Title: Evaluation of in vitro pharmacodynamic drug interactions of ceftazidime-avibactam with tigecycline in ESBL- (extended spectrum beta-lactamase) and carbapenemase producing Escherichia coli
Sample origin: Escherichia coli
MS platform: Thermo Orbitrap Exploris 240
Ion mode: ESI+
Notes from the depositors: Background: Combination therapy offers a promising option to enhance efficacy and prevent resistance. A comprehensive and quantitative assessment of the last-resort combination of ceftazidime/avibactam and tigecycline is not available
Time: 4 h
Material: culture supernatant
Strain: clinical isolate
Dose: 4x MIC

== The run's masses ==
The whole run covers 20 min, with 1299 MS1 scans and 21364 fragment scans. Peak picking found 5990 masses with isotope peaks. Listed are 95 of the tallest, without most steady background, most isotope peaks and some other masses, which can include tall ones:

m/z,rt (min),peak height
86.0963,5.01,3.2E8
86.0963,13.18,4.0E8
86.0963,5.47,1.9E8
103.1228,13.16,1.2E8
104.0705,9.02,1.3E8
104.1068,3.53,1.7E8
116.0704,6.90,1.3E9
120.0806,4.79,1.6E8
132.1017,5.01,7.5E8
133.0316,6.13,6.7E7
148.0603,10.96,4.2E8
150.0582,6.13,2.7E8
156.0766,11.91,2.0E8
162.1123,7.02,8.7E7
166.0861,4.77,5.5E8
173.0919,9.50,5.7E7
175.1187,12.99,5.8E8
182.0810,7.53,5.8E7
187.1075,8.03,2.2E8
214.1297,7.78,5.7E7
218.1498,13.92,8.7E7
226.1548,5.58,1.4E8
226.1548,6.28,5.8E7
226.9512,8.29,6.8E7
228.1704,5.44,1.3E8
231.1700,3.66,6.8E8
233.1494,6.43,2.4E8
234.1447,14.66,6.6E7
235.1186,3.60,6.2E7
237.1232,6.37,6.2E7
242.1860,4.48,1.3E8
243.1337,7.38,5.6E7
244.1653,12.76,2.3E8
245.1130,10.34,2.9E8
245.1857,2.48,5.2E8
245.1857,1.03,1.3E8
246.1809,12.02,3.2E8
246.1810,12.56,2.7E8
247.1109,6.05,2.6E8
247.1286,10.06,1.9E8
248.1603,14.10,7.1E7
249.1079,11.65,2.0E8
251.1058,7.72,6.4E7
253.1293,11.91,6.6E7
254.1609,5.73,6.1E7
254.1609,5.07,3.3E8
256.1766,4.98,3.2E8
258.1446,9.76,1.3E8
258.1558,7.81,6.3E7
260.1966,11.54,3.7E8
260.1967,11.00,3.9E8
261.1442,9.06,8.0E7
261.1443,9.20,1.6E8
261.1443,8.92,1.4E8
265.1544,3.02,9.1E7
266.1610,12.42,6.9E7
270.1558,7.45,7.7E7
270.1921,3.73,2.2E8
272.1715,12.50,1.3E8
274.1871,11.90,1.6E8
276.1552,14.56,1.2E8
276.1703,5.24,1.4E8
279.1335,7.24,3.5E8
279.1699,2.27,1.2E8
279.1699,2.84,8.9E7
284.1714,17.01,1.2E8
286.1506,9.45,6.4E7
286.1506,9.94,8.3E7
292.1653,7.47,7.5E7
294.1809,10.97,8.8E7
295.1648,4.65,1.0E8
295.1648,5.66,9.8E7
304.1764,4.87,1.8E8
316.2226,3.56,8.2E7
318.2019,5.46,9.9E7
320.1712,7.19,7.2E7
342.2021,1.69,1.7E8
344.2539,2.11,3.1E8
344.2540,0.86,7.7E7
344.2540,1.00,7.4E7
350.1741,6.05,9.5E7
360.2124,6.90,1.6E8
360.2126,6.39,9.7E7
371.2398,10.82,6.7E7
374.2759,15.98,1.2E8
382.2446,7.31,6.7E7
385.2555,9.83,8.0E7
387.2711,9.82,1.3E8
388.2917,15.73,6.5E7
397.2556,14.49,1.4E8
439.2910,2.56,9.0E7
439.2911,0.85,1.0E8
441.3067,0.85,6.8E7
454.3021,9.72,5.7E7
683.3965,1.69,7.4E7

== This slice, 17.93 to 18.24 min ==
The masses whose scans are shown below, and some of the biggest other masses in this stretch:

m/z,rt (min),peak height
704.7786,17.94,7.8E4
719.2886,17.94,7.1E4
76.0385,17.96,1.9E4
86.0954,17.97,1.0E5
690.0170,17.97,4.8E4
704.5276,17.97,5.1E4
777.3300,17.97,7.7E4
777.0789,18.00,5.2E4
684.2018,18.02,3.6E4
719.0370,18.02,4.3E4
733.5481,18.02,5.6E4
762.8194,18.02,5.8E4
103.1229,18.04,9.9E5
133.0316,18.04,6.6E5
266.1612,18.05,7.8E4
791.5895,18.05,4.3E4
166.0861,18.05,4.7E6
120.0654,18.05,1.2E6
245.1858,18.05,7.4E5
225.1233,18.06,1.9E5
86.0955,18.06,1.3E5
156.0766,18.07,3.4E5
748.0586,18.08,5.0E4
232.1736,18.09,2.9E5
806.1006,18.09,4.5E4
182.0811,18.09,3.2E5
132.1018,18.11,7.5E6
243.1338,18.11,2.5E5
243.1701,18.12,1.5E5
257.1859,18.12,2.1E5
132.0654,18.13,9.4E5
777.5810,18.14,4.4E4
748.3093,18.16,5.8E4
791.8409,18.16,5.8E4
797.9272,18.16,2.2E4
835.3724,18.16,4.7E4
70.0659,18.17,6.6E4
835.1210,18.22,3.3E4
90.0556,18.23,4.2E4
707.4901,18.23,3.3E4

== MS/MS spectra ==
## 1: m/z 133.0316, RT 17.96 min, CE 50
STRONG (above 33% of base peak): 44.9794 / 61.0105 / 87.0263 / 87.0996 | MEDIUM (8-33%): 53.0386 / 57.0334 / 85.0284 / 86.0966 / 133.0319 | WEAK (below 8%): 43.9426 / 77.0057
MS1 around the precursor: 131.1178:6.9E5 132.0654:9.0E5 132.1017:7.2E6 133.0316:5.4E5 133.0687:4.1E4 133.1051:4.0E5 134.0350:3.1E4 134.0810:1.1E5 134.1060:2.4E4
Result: The ion is best explained as C5H9O2S+.
Peak assignments: 133.0319: precursor; 87.0263: C4H7S+ (loss of CH2O2); 85.0284: C4H5O2+ (loss of CH4S); 77.0057: C2H5OS+ (loss of C3H4O); 61.0105: C2H5S+ (loss of C3H4O2); 57.0334: C3H5O+ (loss of C2H4OS); 53.0386: C4H5+ (loss of CH4O2S); 44.9794: CHS+ (loss of C4H8O2)

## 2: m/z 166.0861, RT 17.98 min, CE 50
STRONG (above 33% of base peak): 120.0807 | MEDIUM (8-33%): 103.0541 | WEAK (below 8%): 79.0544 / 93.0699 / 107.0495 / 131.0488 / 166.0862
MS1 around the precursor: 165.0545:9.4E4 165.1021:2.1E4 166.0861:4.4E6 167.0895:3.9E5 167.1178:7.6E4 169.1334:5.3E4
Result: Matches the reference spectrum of Phenylalanine. Formula C9H11NO2, ion [M+H]+, structure OC(=O)C(N)Cc1ccccc1.
Peak assignments: 166.0862: precursor; 131.0488: C9H7O+ (loss of H2O + NH3); 120.0807: C8H10N+ (loss of CH2O2); 107.0495: C7H7O+ (loss of C2H5NO); 103.0541: C8H7+ (loss of CH5NO2); 93.0699: C7H9+ (loss of C2H3NO2); 79.0544: C6H7+ (loss of C3H5NO2)

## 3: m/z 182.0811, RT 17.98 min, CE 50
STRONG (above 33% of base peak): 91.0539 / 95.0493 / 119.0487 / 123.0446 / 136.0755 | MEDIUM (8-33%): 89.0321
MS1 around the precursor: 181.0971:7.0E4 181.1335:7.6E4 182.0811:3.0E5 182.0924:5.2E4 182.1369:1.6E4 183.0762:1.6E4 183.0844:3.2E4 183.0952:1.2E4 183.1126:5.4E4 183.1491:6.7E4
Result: Neutral formula C9H11NO3 ([M+H]+); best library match Tyrosine, SMILES NC(Cc1ccc(O)cc1)C(=O)O.
Peak assignments: 136.0755: C8H10NO+ tyrosine immonium; 123.0446: C7H7O2+ (loss of C2H5NO); 119.0487: C8H7O+ (loss of CH5NO2); 95.0493: C6H7O+ (loss of C3H5NO2); 91.0539: C7H7+ benzyl/tropylium

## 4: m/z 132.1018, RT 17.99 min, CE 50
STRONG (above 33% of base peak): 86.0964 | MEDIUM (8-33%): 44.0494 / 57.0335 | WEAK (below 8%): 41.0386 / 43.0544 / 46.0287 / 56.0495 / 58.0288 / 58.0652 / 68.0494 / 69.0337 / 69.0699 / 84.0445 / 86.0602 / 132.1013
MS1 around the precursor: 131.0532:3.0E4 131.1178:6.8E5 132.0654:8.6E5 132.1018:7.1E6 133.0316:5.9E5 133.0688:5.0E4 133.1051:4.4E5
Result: [M+H]+ of C6H13NO2. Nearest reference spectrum Leucine, CC(C)CC(N)C(=O)O; the fit is partial, so an isomer is as likely. The isomer Norleucine (CCCCC(N)C(=O)O) fits about as well.
Peak assignments: 132.1013: precursor; 86.0964: C5H12N+ (loss of CH2O2); 69.0699: C5H9+ (loss of CH5NO2); 44.0494: C2H6N+ (loss of C4H8O2); 43.0544: C3H7+ (loss of C3H7NO2); 41.0386: C3H5+ (loss of C3H9NO2)

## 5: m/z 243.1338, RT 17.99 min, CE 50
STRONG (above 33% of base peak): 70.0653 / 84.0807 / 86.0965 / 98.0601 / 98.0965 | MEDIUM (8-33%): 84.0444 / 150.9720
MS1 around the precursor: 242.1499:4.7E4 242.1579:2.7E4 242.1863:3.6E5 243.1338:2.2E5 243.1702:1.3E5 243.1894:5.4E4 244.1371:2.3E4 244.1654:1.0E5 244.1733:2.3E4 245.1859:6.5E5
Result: The ion is C11H19N2O4+.
Peak assignments: 98.0965: C6H12N+; 98.0601: C5H8NO+; 86.0965: C5H12N+; 84.0807: C5H10N+; 84.0444: C4H6NO+; 70.0653: C4H8N+

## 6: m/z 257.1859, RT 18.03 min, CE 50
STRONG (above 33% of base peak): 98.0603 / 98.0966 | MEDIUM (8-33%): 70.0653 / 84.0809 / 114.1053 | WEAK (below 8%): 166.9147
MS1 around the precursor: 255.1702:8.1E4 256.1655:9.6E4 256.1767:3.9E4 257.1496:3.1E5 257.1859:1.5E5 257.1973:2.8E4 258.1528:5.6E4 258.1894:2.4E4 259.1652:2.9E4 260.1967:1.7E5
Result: The ion is C13H25N2O3+.
Peak assignments: 98.0966: C6H12N+; 98.0603: C5H8NO+; 84.0809: C5H10N+; 70.0653: C4H8N+

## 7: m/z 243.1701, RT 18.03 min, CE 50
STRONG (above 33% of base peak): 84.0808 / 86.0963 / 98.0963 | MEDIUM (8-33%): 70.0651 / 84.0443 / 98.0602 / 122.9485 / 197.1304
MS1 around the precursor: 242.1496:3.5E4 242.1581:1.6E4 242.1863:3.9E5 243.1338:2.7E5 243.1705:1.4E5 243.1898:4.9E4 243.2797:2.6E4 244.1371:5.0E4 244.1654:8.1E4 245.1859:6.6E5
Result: The ion is C12H23N2O3+.
Peak assignments: 98.0963: C6H12N+; 98.0602: C5H8NO+; 86.0963: C5H12N+; 84.0808: C5H10N+; 84.0443: C4H6NO+; 70.0651: C4H8N+

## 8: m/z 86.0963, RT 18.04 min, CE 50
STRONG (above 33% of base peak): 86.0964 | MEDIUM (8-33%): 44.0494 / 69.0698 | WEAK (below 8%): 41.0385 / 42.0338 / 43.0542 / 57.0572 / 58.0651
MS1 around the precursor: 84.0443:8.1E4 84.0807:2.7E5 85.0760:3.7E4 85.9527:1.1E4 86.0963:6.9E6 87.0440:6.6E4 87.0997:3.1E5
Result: The ion is C5H12N+.
Peak assignments: 86.0964: precursor; 69.0698: C5H9+ (loss of NH3); 44.0494: C2H6N+ (loss of C3H6); 43.0542: C3H7+ (loss of C2H5N); 41.0385: C3H5+ (loss of C2H7N)

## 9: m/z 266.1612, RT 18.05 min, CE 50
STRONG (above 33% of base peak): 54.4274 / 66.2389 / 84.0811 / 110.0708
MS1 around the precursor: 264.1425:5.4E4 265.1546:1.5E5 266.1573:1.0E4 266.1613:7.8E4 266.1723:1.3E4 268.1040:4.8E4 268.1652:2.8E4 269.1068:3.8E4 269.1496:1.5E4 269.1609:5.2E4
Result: Ion formula probably C12H20N5O2+. This ion alone may not settle the call.
Peak assignments: 110.0708: C5H8N3+; 84.0811: C5H10N+

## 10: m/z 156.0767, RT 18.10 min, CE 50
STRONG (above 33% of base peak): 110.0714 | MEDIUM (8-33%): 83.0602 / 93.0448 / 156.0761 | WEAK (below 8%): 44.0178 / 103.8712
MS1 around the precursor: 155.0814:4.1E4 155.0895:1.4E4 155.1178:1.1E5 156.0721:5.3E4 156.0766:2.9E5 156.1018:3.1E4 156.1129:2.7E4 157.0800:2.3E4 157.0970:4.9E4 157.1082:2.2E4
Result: C6H10N3O2+; most likely C6H9N3O2 as [M+H]+. No structure assigned.
Peak assignments: 156.0761: precursor; 110.0714: C5H8N3+ (loss of CH2O2); 93.0448: C5H5N2+ (loss of CH5NO2); 83.0602: C4H7N2+ (loss of C2H3NO2)
Ranked candidates for C6H9N3O2 [M+H]+: histidine, NC(Cc1c[nH]cn1)C(=O)O, p=37%; other, p=63%

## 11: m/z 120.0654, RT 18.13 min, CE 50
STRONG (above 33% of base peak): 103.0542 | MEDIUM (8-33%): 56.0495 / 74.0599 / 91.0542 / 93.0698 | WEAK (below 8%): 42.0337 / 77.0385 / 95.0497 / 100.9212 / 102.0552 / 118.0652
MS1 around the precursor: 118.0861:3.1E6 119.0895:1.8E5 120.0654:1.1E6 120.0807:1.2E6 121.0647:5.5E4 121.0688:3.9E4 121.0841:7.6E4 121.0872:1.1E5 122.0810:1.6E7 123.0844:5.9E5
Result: The ion is C4H10NO3+. The spectrum may be mixed.

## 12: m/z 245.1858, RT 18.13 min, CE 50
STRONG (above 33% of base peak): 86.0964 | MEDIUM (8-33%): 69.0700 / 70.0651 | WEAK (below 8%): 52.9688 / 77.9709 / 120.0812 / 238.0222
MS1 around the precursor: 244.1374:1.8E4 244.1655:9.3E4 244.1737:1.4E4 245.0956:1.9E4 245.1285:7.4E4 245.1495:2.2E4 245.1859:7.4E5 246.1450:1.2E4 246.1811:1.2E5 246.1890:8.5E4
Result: [M+H]+ of C12H24N2O3; a weak lead is H-Leu-Ile-OH, CCC(C)C(NC(=O)C(N)CC(C)C)C(=O)O or something close to it.
Peak assignments: 120.0812: C8H10N+; 86.0964: C5H12N+; 70.0651: C4H8N+; 69.0700: C5H9+

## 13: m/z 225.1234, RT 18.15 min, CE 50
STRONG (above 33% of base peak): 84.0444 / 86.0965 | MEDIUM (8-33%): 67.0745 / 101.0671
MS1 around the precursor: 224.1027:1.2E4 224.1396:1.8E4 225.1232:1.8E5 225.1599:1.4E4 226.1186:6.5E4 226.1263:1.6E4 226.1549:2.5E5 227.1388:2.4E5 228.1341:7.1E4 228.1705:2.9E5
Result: Ion formula probably C11H17N2O3+.
Peak assignments: 86.0965: C5H12N+; 84.0444: C4H6NO+
Ranked candidates for C11H18N2O4 [M+H-H2O]+: Pyroglutamylleucine, CC(C)CC(NC(=O)C1CCC(=O)N1)C(=O)O, p=15%; other, p=85%

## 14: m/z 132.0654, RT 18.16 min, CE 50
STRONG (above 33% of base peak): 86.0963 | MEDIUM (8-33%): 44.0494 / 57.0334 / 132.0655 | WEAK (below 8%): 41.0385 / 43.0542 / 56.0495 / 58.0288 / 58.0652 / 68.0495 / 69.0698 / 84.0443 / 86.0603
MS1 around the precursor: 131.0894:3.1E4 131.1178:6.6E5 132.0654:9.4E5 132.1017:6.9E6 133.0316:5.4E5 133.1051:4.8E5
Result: The ion is C5H10NO3+. Much of the strong signal is not assigned to this ion. The spectrum may be mixed.

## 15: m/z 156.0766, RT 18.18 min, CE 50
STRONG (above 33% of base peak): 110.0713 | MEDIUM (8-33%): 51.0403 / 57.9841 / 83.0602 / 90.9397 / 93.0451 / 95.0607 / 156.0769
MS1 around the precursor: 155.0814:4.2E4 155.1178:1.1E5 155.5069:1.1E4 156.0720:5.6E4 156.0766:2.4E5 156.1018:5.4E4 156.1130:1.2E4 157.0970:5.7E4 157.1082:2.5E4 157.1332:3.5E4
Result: [M+H]+ of C6H9N3O2, probably histidine, NC(Cc1c[nH]cn1)C(=O)O. Likely class: Carboxylic acids and derivatives.
Peak assignments: 156.0769: precursor; 110.0713: C5H8N3+ histidine immonium; 95.0607: C5H7N2+ (loss of CH3NO2); 93.0451: C5H5N2+ (loss of CH5NO2); 83.0602: C4H7N2+ (loss of C2H3NO2)
Ranked candidates for C6H9N3O2 [M+H]+: histidine, NC(Cc1c[nH]cn1)C(=O)O, p=88%; other, p=12%

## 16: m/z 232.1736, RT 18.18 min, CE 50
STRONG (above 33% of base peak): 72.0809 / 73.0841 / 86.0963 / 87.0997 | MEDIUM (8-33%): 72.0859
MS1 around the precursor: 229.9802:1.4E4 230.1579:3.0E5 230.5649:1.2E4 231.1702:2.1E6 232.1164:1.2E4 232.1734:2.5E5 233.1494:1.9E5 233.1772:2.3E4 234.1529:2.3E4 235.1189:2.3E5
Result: [M+H]+ of C11H22N2O3; a weak lead is ValylIsoleucine, CCC(C)C(NC(=O)C(N)C(C)C)C(=O)O or something close to it. Likely class: Carboxylic acids and derivatives. The selected precursor is its M+1 isotope peak.

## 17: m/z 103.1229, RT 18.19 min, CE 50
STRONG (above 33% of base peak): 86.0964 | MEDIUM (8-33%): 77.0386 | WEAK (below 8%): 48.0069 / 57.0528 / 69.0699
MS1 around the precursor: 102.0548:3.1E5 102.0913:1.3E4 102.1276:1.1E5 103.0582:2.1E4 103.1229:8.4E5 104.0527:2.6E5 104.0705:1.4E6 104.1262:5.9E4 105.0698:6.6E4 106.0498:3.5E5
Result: [M+H]+ of C5H14N2, probably Cadaverine, NCCCCCN.
Peak assignments: 86.0964: C5H12N+ (loss of NH3)
Ranked candidates for C5H14N2 [M+H]+: Cadaverine, NCCCCCN, p=86%; other, p=14%

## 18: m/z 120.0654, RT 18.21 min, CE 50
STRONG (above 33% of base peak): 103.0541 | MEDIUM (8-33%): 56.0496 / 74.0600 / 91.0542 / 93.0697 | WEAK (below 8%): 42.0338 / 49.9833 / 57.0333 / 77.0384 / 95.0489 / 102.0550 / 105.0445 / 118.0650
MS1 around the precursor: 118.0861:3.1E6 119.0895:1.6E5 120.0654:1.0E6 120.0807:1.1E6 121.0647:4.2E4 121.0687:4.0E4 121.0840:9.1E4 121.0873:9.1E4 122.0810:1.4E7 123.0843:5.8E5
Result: The ion is C4H10NO3+. The spectrum may be mixed.

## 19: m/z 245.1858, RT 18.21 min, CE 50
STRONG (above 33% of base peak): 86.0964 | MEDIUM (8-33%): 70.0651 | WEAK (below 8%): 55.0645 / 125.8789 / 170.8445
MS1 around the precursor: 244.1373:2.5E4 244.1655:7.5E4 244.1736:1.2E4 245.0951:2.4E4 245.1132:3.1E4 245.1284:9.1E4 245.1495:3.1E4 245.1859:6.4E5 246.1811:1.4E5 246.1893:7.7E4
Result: C12H25N2O3+; most likely C12H24N2O3 as [M+H]+. No structure assigned.
Peak assignments: 86.0964: C5H12N+; 70.0651: C4H8N+
Ranked candidates for C12H24N2O3 [M+H]+: H-Leu-Ile-OH, CCC(C)C(NC(=O)C(N)CC(C)C)C(=O)O, p=29%; other, p=71%

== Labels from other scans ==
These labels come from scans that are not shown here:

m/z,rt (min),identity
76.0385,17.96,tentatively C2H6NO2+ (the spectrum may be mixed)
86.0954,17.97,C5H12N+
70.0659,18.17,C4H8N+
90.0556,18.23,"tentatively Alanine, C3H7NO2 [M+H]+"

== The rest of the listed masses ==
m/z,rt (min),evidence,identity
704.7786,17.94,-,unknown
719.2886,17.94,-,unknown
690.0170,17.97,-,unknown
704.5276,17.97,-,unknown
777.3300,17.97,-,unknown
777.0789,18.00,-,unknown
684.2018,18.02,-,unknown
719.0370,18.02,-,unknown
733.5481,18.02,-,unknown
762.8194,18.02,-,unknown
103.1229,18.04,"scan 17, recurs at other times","likely Cadaverine, C5H14N2 [M+H]+ (perhaps background, or a peak's tail)"
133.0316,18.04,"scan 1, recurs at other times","C5H9O2S+ (perhaps background, or a peak's tail)"
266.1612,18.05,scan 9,tentatively C12H20N5O2+
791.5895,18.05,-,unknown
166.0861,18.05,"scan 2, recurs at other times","putatively Phenylalanine, C9H11NO2 [M+H]+ (perhaps background, or a peak's tail)"
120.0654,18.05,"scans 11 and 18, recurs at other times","probably C4H10NO3+ (the spectrum may be mixed) (perhaps background, or a peak's tail)"
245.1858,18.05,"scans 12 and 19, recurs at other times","tentatively H-Leu-Ile-OH or an isomer, C12H24N2O3 [M+H]+ (perhaps background, or a peak's tail)"
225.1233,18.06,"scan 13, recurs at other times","tentatively C11H17N2O3+ (perhaps background, or a peak's tail)"
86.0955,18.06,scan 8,C5H12N+
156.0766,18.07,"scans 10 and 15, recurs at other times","likely histidine, C6H9N3O2 [M+H]+ (perhaps background, or a peak's tail)"
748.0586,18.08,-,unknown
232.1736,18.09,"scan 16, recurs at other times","perhaps an isotope peak of C11H23N2O3+ (perhaps background, or a peak's tail)"
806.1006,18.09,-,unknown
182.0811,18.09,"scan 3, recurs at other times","putatively Tyrosine, C9H11NO3 [M+H]+ (perhaps background, or a peak's tail)"
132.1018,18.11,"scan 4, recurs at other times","tentatively Leucine or an isomer, C6H13NO2 [M+H]+ (perhaps background, or a peak's tail)"
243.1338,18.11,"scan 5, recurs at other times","C11H19N2O4+ (perhaps background, or a peak's tail)"
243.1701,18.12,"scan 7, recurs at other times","C12H23N2O3+ (perhaps background, or a peak's tail)"
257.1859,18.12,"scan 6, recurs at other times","C13H25N2O3+ (perhaps background, or a peak's tail)"
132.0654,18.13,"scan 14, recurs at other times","probably C5H10NO3+ (the spectrum may be mixed) (perhaps background, or a peak's tail)"
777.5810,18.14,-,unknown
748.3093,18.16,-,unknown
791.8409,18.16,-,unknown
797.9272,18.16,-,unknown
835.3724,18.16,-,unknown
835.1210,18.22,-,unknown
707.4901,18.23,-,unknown